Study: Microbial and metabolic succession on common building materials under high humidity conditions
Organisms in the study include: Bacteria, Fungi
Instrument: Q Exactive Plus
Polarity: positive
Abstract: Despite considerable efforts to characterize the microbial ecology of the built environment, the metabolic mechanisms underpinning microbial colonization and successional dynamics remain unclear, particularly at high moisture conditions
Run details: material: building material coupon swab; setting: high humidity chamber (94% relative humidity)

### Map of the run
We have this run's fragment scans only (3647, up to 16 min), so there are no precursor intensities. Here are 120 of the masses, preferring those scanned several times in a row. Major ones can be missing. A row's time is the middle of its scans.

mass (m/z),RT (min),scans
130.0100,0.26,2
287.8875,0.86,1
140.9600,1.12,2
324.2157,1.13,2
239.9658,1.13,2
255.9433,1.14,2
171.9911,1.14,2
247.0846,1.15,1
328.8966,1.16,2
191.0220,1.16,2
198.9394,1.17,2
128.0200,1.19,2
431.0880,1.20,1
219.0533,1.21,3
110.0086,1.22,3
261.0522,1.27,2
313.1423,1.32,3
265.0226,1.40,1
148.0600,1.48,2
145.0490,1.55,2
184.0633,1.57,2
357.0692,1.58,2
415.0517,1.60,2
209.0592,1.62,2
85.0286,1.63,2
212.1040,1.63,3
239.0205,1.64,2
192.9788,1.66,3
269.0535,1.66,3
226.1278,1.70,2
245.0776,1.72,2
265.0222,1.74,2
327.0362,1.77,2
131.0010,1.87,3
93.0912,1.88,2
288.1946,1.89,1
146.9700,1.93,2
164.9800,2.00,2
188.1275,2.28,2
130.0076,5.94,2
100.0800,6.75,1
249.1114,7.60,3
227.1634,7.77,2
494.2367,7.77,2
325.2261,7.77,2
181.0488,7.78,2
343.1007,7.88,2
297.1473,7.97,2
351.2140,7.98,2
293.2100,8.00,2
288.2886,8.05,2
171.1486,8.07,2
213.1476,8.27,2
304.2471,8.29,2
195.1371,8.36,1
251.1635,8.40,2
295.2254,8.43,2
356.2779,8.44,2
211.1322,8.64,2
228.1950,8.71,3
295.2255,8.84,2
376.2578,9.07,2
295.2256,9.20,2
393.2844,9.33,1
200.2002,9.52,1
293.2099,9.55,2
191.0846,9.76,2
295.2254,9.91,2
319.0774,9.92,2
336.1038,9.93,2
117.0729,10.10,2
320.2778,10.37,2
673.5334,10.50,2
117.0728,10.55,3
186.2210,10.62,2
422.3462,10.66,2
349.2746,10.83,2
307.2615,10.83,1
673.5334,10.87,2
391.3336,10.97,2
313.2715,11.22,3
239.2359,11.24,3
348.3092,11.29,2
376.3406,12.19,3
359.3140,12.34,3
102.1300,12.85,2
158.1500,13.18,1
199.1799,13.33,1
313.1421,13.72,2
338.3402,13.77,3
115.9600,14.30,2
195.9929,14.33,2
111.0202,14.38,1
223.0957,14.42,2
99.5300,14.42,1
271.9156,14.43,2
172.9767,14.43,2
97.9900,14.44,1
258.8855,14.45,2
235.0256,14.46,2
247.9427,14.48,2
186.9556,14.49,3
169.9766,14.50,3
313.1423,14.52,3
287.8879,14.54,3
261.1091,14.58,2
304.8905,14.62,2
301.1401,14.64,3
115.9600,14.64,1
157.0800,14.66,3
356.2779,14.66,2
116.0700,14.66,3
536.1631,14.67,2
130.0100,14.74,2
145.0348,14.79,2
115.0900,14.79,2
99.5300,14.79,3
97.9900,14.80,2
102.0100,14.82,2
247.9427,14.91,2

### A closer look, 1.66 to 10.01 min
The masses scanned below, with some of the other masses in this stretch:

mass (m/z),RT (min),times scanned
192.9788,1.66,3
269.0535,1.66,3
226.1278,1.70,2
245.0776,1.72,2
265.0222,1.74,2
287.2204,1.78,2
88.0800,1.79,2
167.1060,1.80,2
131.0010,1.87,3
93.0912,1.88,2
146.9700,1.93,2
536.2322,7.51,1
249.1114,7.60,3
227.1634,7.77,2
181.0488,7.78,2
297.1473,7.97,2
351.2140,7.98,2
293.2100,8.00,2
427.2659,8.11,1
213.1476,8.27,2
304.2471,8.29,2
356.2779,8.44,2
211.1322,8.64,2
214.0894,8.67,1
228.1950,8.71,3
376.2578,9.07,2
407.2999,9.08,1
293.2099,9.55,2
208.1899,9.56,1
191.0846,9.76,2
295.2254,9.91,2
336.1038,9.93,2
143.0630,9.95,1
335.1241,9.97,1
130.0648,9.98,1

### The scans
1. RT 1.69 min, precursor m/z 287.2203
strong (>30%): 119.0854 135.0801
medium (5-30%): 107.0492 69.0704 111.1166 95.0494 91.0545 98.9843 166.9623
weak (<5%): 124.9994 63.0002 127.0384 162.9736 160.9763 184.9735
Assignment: [M+H]+ of C16H30O4, probably 2,2,4-Trimethyl-1,3-pentadienol diisobutyrate, CC(C)C(=O)OCC(C)(C)C(OC(=O)C(C)C)C(C)C.
Peaks:
  69.0704 C5H9+
  91.0545 C7H7+
  95.0494 C6H7O+
  107.0492 C7H7O+
  111.1166 C8H15+
  119.0854 C9H11+
  135.0801 C9H11O+
Ranked candidates for C16H30O4 [M+H]+:
  2,2,4-Trimethyl-1,3-pentadienol diisobutyrate, CC(C)C(=O)OCC(C)(C)C(OC(=O)C(C)C)C(C)C: 0.81
  something else: 0.19

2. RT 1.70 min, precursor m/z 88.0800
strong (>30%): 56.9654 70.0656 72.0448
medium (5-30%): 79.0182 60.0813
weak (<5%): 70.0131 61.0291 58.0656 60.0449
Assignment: No annotation.

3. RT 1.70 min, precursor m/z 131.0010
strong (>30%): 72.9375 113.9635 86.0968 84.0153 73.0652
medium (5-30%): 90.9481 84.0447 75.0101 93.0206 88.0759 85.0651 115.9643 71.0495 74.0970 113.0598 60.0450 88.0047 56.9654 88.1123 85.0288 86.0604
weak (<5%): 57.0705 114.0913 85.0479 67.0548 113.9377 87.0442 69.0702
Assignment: No annotation.

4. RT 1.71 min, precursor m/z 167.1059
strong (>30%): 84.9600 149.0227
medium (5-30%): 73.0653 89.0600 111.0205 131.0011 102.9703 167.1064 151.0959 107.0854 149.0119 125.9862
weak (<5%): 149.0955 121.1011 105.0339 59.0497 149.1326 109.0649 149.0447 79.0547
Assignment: Ion C10H15O2+, likely [M+H]+ of C10H14O2; structure open. Much of the strong signal is not assigned to this ion.

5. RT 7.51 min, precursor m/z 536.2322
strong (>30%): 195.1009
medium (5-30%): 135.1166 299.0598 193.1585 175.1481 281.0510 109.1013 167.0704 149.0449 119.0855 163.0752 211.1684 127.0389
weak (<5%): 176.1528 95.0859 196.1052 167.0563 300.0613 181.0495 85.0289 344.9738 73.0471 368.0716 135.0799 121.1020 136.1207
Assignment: By mass alone: 135.1166 C10H15+, 127.0389 C6H7O3+, 119.0855 C9H11+, 109.1013 C8H13+.

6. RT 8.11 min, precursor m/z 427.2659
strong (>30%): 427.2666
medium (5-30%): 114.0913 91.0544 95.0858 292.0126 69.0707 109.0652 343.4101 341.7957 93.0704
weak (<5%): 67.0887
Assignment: Ion C21H40NaO7+, likely [M+Na]+ of C21H40O7; structure open. Another ion of the same compound would help confirm this.
Peaks:
  69.0707 C5H9+
  91.0544 C7H7+
  93.0704 C7H9+
  95.0858 C7H11+
  109.0652 C7H9O+
  427.2666 C21H40NaO7+ precursor

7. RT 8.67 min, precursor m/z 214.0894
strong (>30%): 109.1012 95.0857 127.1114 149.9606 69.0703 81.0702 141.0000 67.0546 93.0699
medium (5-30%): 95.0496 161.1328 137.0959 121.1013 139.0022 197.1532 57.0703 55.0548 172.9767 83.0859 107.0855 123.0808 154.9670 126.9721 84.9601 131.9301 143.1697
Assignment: Best ion formula, uncertain: C10H16NO2S+.
Peaks:
  55.0548 C4H7+
  57.0703 C4H9+
  67.0546 C5H7+
  69.0703 C5H9+
  81.0702 C6H9+
  83.0859 C6H11+
  93.0699 C7H9+
  95.0496 C6H7O+
  95.0857 C7H11+
  107.0855 C8H11+
  109.1012 C8H13+
  121.1013 C9H13+
  123.0808 C8H11O+
  127.1114 C8H15O+
  137.0959 C9H13O+
  141.0000 C6H5O2S+

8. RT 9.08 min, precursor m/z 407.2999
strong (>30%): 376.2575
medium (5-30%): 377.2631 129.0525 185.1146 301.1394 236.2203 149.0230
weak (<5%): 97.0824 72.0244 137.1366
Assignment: Precursor loses CH5N to 376.2575. Ranked ion formulas (unconfirmed): C22H39N4O3+ 0.08.

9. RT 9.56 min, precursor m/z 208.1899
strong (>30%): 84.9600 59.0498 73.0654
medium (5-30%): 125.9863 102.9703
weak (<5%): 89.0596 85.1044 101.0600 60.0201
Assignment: Ion C10H26NO3+, likely [M+NH4]+ of C10H22O3; structure open. Much of the strong signal is not assigned to this ion.

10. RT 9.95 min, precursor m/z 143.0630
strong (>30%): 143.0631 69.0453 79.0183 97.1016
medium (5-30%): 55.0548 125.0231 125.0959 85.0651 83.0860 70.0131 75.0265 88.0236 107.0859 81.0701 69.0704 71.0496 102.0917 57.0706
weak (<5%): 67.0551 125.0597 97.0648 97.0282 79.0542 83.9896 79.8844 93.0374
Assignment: Best ion formula, uncertain: C6H11N2S+. This spectrum alone may not be enough to confirm it.

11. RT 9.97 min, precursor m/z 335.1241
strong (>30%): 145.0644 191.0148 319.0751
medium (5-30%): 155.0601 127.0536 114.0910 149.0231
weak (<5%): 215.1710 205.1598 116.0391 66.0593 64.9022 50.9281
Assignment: Likely Benzyl butyl phthalate, CCCCOC(=O)c1ccccc1C(=O)OCc1ccccc1 or a close isomer (C19H20O4, [M+Na]+). Class: Benzene and substituted derivatives. Another ion of the same compound would help confirm this.
Peaks:
  127.0536 C10H7+
  145.0644 C10H9O+
  149.0231 C8H5O3+

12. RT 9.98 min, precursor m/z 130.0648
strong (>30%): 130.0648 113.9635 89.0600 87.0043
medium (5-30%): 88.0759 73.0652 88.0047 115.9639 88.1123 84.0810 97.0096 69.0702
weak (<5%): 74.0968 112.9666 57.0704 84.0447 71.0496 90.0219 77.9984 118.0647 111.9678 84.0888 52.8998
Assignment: Best ion formula, uncertain: C9H8N+. This spectrum alone may not be enough to confirm it. Much of the strong signal is not assigned to this ion.

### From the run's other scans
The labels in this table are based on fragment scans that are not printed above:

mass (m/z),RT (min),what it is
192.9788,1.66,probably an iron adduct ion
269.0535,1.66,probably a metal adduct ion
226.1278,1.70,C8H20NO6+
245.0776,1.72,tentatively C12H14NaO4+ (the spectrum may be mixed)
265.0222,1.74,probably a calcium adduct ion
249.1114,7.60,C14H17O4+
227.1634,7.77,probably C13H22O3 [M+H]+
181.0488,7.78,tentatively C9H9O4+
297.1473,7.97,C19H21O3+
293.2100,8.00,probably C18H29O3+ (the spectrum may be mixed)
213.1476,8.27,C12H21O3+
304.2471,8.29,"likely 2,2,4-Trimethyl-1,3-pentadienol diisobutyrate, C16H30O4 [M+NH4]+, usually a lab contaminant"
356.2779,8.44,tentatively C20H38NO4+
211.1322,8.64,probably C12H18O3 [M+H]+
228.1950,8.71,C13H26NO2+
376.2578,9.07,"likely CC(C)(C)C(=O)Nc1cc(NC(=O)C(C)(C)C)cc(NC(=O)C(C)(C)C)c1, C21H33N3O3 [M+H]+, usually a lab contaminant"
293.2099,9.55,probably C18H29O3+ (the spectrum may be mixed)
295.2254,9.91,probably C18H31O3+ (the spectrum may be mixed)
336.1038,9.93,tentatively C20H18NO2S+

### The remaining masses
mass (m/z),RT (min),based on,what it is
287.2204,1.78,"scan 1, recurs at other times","likely 2,2,4-Trimethyl-1,3-pentadienol diisobutyrate, C16H30O4 [M+H]+, usually a lab contaminant (perhaps background, or a peak's tail)"
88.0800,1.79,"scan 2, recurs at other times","unlabelled (perhaps background, or a peak's tail)"
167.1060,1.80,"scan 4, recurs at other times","probably C10H14O2 [M+H]+ (the spectrum may be mixed) (perhaps background, or a peak's tail)"
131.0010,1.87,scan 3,unlabelled
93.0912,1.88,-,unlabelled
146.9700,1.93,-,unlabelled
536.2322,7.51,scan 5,unlabelled
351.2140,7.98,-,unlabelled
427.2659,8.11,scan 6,probably C21H40O7 [M+Na]+
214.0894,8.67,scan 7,tentatively C10H16NO2S+
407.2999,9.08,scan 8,unlabelled
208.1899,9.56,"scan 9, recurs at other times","probably C10H22O3 [M+NH4]+ (the spectrum may be mixed) (perhaps background, or a peak's tail)"
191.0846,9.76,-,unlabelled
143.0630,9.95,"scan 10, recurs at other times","tentatively C6H11N2S+ (perhaps background, or a peak's tail)"
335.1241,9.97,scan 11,"likely Benzyl butyl phthalate or an isomer, C19H20O4 [M+Na]+, usually a lab contaminant"
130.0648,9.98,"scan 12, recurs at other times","tentatively C9H8N+ (the spectrum may be mixed) (perhaps background, or a peak's tail)"